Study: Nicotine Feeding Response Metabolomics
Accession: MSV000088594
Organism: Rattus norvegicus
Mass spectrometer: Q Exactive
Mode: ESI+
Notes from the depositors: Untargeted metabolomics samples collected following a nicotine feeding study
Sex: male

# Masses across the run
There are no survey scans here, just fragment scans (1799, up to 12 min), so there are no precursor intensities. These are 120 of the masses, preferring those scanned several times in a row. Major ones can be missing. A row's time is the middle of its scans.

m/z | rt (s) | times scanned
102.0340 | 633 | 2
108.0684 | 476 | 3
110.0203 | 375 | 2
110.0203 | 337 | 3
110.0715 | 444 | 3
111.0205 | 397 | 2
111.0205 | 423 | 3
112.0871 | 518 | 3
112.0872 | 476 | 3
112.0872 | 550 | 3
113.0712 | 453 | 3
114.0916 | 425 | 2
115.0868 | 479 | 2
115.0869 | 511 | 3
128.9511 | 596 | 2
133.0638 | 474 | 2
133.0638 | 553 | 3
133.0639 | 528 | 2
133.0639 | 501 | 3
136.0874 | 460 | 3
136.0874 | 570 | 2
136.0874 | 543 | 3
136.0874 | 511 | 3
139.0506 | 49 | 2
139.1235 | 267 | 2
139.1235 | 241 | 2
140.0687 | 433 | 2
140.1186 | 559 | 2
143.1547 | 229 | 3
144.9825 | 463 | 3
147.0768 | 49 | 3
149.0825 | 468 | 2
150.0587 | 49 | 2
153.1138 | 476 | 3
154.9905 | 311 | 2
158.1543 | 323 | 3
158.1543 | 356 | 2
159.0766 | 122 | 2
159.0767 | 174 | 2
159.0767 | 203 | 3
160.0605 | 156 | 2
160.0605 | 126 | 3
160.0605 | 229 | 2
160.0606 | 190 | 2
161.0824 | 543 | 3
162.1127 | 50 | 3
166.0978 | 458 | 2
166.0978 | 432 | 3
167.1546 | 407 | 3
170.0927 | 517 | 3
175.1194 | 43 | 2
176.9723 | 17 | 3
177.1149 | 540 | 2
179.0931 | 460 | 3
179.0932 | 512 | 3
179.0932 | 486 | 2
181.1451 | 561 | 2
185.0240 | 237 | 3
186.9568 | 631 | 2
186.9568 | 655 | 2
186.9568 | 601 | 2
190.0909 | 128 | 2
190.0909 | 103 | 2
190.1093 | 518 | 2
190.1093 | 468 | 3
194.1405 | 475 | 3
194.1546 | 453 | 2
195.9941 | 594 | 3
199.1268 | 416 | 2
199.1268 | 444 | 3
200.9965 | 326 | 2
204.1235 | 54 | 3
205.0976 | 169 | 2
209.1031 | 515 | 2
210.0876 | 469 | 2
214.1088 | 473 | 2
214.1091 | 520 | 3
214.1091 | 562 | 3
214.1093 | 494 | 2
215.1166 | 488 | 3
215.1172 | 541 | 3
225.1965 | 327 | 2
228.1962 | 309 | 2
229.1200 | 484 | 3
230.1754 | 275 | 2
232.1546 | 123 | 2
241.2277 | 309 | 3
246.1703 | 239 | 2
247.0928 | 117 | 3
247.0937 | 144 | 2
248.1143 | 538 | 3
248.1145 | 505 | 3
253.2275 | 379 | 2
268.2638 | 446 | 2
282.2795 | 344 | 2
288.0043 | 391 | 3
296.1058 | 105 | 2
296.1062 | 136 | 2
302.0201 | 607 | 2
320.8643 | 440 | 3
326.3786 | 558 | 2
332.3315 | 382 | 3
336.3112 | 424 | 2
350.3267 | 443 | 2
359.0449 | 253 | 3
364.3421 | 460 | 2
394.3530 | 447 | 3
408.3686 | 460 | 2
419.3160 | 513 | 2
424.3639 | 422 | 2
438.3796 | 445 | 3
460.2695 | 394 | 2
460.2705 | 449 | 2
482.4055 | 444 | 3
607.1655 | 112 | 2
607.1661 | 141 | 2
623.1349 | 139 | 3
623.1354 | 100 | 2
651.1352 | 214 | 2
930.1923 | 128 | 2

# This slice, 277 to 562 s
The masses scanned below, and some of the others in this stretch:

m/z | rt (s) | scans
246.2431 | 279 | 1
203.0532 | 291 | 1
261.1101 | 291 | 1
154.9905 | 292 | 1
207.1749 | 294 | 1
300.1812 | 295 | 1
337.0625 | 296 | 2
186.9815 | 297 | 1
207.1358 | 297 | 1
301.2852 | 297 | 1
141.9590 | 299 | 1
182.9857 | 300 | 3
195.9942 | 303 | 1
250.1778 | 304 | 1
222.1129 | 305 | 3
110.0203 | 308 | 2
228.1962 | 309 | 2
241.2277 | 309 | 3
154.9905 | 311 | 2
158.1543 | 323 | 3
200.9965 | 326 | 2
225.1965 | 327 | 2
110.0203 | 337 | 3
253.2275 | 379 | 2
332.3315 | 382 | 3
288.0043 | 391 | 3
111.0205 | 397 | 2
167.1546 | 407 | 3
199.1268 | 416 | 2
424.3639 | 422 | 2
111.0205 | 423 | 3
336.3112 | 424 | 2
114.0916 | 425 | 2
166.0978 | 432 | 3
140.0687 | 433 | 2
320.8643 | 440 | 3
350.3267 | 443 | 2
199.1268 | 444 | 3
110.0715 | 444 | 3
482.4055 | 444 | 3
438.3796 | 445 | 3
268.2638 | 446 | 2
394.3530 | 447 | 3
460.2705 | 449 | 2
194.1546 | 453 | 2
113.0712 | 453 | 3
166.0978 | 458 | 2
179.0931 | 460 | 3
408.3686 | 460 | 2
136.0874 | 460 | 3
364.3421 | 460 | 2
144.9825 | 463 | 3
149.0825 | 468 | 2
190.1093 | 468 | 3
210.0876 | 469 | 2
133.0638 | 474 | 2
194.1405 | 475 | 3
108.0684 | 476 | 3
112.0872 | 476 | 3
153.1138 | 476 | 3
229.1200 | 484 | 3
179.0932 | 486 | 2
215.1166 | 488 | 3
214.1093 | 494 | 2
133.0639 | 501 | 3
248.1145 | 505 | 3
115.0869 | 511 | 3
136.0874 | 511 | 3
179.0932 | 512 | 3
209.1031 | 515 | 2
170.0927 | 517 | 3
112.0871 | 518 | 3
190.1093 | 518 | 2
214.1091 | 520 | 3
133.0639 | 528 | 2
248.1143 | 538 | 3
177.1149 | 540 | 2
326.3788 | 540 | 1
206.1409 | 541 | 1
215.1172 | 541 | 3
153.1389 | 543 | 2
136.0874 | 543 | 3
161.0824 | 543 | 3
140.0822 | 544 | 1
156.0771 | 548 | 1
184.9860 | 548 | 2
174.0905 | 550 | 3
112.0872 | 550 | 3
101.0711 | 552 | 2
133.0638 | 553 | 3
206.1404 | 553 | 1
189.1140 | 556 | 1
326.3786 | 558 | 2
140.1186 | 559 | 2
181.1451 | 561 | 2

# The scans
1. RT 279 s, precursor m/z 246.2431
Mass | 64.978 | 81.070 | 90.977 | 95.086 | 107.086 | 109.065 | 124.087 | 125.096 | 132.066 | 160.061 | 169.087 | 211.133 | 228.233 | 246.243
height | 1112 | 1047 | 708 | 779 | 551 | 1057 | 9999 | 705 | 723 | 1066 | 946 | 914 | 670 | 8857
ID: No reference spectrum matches. Formula: undetermined.

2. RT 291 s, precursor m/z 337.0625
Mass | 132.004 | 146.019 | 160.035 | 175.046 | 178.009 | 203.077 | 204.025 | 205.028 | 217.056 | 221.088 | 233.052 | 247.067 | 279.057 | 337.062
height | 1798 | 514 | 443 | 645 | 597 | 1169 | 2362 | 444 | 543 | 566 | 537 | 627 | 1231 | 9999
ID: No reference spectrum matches. Formula: undetermined.

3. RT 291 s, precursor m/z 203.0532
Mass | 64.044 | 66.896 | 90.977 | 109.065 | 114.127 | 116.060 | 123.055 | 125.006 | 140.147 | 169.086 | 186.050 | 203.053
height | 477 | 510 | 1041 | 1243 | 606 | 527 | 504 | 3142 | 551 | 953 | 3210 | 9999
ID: Composition C12H11OS+; not identified further. This scan alone may not settle the call.

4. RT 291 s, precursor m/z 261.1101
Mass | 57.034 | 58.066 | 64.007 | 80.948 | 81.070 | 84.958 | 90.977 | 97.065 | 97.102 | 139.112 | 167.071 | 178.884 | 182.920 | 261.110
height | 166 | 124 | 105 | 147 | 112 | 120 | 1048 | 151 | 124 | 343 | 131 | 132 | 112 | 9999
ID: Tentative composition C13H18NaO4+. Another ion of the same compound would help confirm this.

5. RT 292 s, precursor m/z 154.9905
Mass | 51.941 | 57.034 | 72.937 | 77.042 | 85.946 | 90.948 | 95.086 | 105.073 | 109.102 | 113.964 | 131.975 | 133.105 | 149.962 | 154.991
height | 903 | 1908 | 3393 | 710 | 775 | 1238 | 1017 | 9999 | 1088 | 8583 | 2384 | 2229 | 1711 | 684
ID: Reads as iron adduct ion (FeC4H7N2O+).

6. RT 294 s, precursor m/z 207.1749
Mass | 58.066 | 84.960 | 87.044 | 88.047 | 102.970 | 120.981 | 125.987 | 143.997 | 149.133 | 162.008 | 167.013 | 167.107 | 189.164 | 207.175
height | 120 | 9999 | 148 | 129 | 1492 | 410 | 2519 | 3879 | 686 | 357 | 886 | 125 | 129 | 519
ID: Tentative composition C14H23O+. This scan alone may not settle the call. Much of the strong signal is not assigned to this ion.

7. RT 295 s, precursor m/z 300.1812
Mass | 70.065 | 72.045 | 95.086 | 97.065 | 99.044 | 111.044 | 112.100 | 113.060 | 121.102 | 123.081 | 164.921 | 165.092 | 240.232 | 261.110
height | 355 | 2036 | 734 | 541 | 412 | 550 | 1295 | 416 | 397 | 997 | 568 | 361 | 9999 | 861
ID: Composition C15H26NO5+; not identified further. Much of the strong signal is not assigned to this ion.

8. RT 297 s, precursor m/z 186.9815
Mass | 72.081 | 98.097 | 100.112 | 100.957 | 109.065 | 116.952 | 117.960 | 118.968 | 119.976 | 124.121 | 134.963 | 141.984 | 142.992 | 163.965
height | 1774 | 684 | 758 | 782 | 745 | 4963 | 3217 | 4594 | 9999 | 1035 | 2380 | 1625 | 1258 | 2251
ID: Likely inorganic or metal-containing ion.

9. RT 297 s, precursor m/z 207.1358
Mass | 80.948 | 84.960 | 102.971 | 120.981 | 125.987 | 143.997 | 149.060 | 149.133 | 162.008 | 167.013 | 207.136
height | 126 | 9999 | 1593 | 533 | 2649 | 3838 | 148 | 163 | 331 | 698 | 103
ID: Composition C11H20NaO2+; not identified further. Another ion of the same compound would help confirm this. Much of the strong signal is not assigned to this ion.

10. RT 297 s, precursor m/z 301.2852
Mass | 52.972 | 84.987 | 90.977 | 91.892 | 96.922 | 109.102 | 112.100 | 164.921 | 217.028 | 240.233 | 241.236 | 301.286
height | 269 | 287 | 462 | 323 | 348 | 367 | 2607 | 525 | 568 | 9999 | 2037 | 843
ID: Likely lauramidopropyl dimethylamine oxide, CCCCCCCCCCCC(=O)NCCC[N+](C)(C)[O-] or a close isomer (C17H36N2O2, [M+H]+).
Annotated peaks:
240.233: C15H30NO+ (C2H7NO lost)
301.286: precursor

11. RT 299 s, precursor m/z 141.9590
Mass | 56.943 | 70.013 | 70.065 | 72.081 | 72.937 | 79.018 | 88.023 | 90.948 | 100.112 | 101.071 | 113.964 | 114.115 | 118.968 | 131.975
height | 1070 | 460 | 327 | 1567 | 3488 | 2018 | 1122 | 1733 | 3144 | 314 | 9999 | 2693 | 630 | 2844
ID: Likely inorganic or metal-containing ion.

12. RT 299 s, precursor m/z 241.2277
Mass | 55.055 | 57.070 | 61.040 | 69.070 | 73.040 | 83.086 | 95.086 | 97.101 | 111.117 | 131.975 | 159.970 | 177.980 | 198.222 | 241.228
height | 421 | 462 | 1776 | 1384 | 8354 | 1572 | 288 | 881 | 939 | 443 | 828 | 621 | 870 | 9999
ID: Likely formula C14H28N2O ([M+H]+, ion C14H29N2O+).
Annotated peaks:
55.055: C4H7+
57.070: C4H9+
69.070: C5H9+
73.040: C2H5N2O+
83.086: C6H11+
97.101: C7H13+
111.117: C8H15+
198.222: C13H28N+ (HNCO lost)
241.228: precursor
Candidates for C14H28N2O [M+H]+, with the chance of each:
0.08 4-undecylimidazolidin-2-one, CCCCCCCCCCCC1CNC(=O)N1
0.07 5,5-dipentyl-1,3-diazinan-2-one, CCCCCC1(CCCCC)CNC(=O)NC1
0.04 4,5,6-tri(propan-2-yl)-1,3-diazepan-2-one, CC(C)C1CNC(=O)NC(C(C)C)C1C(C)C
0.03 CCCCCC1(CCCCC)CCNC(=O)N1 (in silico)
0.78 something else

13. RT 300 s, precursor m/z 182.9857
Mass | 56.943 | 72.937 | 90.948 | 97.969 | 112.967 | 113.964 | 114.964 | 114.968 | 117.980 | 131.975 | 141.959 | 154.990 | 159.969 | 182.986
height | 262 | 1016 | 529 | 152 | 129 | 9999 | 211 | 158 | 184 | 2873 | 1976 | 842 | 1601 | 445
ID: Likely inorganic or metal-containing ion.

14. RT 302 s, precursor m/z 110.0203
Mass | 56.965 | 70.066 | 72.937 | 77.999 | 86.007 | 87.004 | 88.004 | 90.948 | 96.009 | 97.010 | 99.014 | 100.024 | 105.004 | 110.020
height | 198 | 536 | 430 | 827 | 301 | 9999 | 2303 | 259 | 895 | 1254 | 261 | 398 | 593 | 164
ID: Likely inorganic or metal-containing ion. This scan alone may not settle the call.

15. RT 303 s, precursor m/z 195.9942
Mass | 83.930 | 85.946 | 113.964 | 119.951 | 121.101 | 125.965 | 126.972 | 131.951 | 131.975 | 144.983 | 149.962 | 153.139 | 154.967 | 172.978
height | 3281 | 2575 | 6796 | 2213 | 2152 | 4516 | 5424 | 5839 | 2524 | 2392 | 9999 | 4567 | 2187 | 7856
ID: Likely inorganic or metal-containing ion.

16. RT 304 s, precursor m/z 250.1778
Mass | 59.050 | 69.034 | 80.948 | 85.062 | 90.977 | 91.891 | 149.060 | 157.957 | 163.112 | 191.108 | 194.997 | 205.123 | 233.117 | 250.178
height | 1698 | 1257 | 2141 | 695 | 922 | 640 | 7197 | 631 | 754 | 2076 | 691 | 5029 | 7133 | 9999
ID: Composition C13H25NNaO2+; not identified further. Another ion of the same compound would help confirm this. Much of the strong signal is not assigned to this ion.

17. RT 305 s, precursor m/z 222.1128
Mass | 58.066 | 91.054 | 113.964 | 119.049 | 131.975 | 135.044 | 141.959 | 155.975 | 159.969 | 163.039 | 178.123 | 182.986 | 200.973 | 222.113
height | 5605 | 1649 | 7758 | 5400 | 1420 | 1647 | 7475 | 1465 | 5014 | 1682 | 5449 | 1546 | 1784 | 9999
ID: Tentative composition C12H16NO3+.

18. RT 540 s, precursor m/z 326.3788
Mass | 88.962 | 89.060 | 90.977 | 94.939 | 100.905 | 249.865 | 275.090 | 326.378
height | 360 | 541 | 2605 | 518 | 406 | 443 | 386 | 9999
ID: Tentative composition C22H48N+.

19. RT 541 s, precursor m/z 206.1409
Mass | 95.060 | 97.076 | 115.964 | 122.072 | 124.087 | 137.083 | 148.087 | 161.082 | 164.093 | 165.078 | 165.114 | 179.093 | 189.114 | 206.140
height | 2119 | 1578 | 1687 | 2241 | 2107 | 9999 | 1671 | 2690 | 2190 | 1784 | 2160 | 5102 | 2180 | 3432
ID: Tentative composition C10H16N5+.
Annotated peaks:
95.060: C5H7N2+
97.076: C5H9N2+
122.072: C6H8N3+ (C4H8N2 lost)
124.087: C6H10N3+ (C4H6N2 lost)
137.083: C6H9N4+ (C4H7N lost)
148.087: C8H10N3+ (C2H6N2 lost)
161.082: C8H9N4+ (C2H7N lost)
164.093: C7H10N5+ (C3H6 lost)
165.114: C8H13N4+ (C2H3N lost)
189.114: C10H13N4+ (NH3 lost)
206.140: precursor

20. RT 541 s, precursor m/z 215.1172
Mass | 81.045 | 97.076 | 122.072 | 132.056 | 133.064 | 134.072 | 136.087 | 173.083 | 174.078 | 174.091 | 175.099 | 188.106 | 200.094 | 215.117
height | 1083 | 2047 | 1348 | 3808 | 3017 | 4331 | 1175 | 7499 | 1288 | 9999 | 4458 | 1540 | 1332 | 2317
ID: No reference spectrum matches. Formula: undetermined. Neutral losses: HCN to 188.106. Low-mass fragments fit 174.078 C8H8N5+, 173.083 C9H9N4+, 97.076 C5H9N2+, 81.045 C4H5N2+.

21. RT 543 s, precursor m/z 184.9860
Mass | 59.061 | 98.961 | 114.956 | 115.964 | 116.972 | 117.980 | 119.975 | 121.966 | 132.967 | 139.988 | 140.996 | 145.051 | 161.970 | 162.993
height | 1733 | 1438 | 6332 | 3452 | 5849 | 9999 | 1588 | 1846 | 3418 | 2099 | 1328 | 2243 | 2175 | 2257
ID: Likely inorganic or metal-containing ion.

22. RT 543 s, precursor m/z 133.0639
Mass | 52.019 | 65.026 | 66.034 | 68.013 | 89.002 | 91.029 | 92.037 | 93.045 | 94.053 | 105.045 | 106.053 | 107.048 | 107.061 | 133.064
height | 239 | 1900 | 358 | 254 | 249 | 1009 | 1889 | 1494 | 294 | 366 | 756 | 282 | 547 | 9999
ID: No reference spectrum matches. Formula: undetermined. Neutral losses: HCN to 106.053. Low-mass fragments fit 105.045 C6H5N2+, 93.045 C5H5N2+, 91.029 C5H3N2+, 66.034 C4H4N+.

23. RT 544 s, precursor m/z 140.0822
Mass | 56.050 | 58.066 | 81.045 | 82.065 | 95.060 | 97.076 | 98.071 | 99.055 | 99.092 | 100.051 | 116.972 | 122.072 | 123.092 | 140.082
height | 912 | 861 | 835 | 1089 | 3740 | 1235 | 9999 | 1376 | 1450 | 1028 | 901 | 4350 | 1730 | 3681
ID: Likely formula C6H9N3O ([M+H]+, ion C6H10N3O+).
Annotated peaks:
56.050: C3H6N+ (C3H4N2O lost)
58.066: C3H8N+ (C3H2N2O lost)
81.045: C4H5N2+ (C2H5NO lost)
82.065: C5H8N+ (CH2N2O lost)
95.060: C5H7N2+ (CH3NO lost)
97.076: C5H9N2+ (HNCO lost)
98.071: C4H8N3+ (C2H2O lost)
99.055: C4H7N2O+ (C2H3N lost)
100.051: C3H6N3O+ (C3H4 lost)
122.072: C6H8N3+ (H2O lost)
140.082: precursor

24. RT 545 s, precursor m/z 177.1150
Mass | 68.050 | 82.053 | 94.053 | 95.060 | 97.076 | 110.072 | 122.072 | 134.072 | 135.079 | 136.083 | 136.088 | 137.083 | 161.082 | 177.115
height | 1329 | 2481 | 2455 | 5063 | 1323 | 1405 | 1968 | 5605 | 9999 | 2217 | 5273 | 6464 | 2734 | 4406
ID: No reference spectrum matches. Formula: undetermined. Low-mass fragments fit 161.082 C8H9N4+, 137.083 C6H9N4+, 134.072 C7H8N3+, 122.072 C6H8N3+, 110.072 C5H8N3+, 97.076 C5H9N2+, 95.060 C5H7N2+, 68.050 C4H6N+.

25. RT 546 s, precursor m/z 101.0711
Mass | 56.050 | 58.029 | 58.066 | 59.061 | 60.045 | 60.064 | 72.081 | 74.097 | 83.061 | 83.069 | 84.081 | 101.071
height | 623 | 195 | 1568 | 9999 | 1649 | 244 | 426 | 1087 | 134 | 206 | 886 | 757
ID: Likely formula C4H8N2O ([M+H]+, ion C4H9N2O+).
Annotated peaks:
56.050: C3H6N+ (CH3NO lost)
58.066: C3H8N+ (HNCO lost)
59.061: C2H7N2+ (C2H2O lost)
60.045: C2H6NO+ (C2H3N lost)
101.071: precursor

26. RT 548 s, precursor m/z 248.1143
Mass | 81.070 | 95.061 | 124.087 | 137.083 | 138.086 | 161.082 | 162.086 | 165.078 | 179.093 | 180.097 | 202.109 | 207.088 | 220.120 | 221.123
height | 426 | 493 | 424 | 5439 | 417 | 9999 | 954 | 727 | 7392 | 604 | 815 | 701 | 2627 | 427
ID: Tentative composition C11H14N5O2+.
Annotated peaks:
81.070: C6H9+
95.061: C5H7N2+
124.087: C6H10N3+
137.083: C6H9N4+
161.082: C8H9N4+ (C3H5NO2 lost)
165.078: C7H9N4O+ (C4H5NO lost)
179.093: C8H11N4O+ (C3H3NO lost)
202.109: C10H12N5+ (CH2O2 lost)
207.088: C9H11N4O2+ (C2H3N lost)
220.120: C10H14N5O+ (CO lost)

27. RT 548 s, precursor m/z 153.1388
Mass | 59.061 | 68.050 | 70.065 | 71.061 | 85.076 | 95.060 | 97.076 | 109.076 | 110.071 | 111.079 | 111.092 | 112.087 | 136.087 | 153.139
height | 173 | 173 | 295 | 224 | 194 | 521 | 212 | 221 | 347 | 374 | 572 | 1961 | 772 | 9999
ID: Composition C9H17N2+; not identified further.

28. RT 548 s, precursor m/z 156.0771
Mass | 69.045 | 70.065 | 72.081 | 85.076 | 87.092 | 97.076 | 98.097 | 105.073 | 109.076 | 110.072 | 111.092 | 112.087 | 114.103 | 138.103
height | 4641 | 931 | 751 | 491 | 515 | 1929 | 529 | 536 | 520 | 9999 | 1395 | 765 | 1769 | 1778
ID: Tentatively histidine, NC(Cc1c[nH]cn1)C(=O)O (C6H9N3O2, [M+H]+).
Annotated peaks:
69.045: C3H5N2+ (C3H5NO2 lost)
70.065: C4H8N+ (C2H2N2O2 lost)
72.081: C4H10N+ (C2N2O2 lost)
85.076: C4H9N2+ (C2HNO2 lost)
97.076: C5H9N2+ (CHNO2 lost)
110.072: C5H8N3+ (CH2O2 lost)
112.087: C5H10N3+ (CO2 lost)
Candidates for C6H9N3O2 [M+H]+, with the chance of each:
0.63 histidine, NC(Cc1c[nH]cn1)C(=O)O
0.37 something else

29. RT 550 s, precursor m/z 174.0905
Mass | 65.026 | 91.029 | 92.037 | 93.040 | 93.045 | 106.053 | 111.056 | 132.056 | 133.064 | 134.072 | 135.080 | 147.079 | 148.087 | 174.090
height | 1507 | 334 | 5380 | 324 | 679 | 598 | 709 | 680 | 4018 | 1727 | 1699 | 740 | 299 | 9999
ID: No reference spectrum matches. Formula: undetermined. Neutral losses: HCN to 147.079. Low-mass fragments fit 134.072 C7H8N3+, 132.056 C7H6N3+.

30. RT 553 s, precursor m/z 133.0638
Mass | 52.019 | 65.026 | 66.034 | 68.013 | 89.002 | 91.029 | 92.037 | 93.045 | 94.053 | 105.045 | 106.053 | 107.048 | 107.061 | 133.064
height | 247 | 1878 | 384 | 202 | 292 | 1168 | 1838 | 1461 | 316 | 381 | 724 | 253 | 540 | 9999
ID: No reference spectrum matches. Formula: undetermined. Neutral losses: HCN to 106.053. Low-mass fragments fit 105.045 C6H5N2+, 93.045 C5H5N2+, 91.029 C5H3N2+, 66.034 C4H4N+.

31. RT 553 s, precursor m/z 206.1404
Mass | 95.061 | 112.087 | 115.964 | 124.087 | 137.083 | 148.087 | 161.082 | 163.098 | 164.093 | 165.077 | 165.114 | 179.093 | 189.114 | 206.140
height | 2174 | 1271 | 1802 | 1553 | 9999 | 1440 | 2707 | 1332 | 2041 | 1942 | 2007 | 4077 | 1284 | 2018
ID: Tentative composition C10H16N5+.
Annotated peaks:
95.061: C5H7N2+
112.087: C5H10N3+ (C5H6N2 lost)
124.087: C6H10N3+ (C4H6N2 lost)
137.083: C6H9N4+ (C4H7N lost)
148.087: C8H10N3+ (C2H6N2 lost)
161.082: C8H9N4+ (C2H7N lost)
163.098: C8H11N4+ (C2H5N lost)
164.093: C7H10N5+ (C3H6 lost)
165.114: C8H13N4+ (C2H3N lost)
189.114: C10H13N4+ (NH3 lost)
206.140: precursor

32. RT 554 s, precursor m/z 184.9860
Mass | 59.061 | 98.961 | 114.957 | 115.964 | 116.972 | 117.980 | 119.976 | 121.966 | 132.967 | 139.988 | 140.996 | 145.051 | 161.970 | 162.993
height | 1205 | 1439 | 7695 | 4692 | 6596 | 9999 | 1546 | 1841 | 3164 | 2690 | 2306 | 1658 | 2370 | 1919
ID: Likely inorganic or metal-containing ion.

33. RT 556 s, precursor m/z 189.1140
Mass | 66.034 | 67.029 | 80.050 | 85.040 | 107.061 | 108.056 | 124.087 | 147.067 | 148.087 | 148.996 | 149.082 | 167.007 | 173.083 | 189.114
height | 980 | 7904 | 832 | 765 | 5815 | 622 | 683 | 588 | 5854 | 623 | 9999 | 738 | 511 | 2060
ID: Tentative composition C10H13N4+.
Annotated peaks:
66.034: C4H4N+
67.029: C3H3N2+
80.050: C5H6N+
107.061: C6H7N2+ (C4H6N2 lost)
108.056: C5H6N3+ (C5H7N lost)
124.087: C6H10N3+ (C4H3N lost)
147.067: C7H7N4+ (C3H6 lost)
148.087: C8H10N3+ (C2H3N lost)
149.082: C7H9N4+ (C3H4 lost)
173.083: C9H9N4+ (CH4 lost)
189.114: precursor

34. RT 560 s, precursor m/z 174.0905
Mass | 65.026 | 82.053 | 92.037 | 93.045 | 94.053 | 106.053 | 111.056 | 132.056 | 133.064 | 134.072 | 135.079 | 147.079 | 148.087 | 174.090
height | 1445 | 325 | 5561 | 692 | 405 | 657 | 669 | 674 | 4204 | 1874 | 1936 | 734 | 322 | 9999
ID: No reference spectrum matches. Formula: undetermined. Neutral losses: HCN to 147.079. Low-mass fragments fit 134.072 C7H8N3+, 132.056 C7H6N3+.

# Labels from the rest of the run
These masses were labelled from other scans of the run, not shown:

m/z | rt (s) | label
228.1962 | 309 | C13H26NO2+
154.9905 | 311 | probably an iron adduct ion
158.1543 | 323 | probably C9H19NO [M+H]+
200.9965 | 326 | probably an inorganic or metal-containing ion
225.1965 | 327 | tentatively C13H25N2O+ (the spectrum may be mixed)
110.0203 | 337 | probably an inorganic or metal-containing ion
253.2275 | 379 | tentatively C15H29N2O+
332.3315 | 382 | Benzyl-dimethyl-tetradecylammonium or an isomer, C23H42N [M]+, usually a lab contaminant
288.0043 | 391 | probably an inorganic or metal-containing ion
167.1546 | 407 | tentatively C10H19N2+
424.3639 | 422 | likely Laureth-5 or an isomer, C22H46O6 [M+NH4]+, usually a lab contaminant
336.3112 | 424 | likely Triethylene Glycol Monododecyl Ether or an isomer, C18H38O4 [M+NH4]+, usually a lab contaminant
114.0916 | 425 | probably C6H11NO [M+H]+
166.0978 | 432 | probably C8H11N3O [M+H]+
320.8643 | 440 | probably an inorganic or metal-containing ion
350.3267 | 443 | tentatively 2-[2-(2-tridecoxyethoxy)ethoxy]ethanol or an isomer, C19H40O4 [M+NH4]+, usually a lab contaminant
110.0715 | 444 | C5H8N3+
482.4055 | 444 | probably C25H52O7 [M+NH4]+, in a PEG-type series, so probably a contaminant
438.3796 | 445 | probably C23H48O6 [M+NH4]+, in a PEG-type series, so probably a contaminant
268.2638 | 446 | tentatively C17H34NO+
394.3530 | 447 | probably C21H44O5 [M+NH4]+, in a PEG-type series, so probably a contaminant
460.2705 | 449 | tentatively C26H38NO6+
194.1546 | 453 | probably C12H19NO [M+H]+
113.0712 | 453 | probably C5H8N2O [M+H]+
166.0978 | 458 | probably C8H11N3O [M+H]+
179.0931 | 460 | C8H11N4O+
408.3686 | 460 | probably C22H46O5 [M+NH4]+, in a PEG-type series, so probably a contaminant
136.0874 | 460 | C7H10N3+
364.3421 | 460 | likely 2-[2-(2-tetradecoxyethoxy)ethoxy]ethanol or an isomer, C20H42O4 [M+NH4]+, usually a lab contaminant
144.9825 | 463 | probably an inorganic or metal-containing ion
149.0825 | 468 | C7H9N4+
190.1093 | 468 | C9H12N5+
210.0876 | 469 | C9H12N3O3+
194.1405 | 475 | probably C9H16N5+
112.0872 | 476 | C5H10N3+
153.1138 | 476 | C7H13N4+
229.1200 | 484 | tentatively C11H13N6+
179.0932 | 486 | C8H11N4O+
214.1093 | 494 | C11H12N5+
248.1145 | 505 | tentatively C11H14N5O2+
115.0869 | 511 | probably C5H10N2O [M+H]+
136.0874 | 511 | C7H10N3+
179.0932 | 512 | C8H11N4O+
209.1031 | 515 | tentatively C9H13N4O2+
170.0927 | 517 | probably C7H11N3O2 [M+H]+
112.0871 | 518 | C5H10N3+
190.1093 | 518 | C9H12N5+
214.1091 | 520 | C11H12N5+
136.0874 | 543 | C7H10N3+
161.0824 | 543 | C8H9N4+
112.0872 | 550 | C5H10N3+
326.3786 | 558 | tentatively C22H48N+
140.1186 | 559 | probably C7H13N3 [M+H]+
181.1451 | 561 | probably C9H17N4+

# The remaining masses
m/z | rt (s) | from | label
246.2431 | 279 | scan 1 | unlabelled
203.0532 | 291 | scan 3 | probably C12H11OS+
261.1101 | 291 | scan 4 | tentatively C13H18NaO4+
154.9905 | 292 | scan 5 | probably an iron adduct ion
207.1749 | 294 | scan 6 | tentatively C14H23O+ (the spectrum may be mixed)
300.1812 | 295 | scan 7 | probably C15H26NO5+ (the spectrum may be mixed)
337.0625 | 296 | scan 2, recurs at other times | unlabelled (perhaps background, or a peak's tail)
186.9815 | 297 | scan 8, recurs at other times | probably an inorganic or metal-containing ion (perhaps background, or a peak's tail)
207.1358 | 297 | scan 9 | probably C11H20NaO2+ (the spectrum may be mixed)
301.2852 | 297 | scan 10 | likely lauramidopropyl dimethylamine oxide or an isomer, C17H36N2O2 [M+H]+, usually a lab contaminant
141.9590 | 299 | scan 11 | probably an inorganic or metal-containing ion
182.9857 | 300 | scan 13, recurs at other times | probably an inorganic or metal-containing ion (perhaps background, or a peak's tail)
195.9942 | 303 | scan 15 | probably an inorganic or metal-containing ion
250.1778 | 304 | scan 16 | probably C13H25NNaO2+ (the spectrum may be mixed)
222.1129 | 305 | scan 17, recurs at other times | tentatively C12H16NO3+ (perhaps background, or a peak's tail)
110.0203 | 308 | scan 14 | probably an inorganic or metal-containing ion
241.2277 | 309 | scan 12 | probably C14H28N2O [M+H]+
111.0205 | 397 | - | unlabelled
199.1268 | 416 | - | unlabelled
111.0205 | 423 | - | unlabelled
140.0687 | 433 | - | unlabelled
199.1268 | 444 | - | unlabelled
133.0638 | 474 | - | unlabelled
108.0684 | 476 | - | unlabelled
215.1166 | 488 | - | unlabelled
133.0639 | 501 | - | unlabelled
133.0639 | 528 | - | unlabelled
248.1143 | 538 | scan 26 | tentatively C11H14N5O2+
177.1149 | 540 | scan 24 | unlabelled
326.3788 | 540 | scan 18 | tentatively C22H48N+
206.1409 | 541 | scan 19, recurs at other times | tentatively C10H16N5+ (perhaps background, or a peak's tail)
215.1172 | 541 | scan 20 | unlabelled
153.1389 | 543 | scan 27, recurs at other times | probably C9H17N2+ (perhaps background, or a peak's tail)
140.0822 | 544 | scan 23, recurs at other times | probably C6H9N3O [M+H]+ (perhaps background, or a peak's tail)
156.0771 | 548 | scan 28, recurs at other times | tentatively histidine, C6H9N3O2 [M+H]+ (perhaps background, or a peak's tail)
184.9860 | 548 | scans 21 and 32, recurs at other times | probably an inorganic or metal-containing ion (perhaps background, or a peak's tail)
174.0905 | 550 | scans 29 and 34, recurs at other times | unlabelled (perhaps background, or a peak's tail)
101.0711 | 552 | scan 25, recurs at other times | probably C4H8N2O [M+H]+ (perhaps background, or a peak's tail)
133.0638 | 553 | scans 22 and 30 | unlabelled
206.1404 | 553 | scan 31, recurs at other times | tentatively C10H16N5+ (perhaps background, or a peak's tail)
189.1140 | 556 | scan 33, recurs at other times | tentatively C10H13N4+ (perhaps background, or a peak's tail)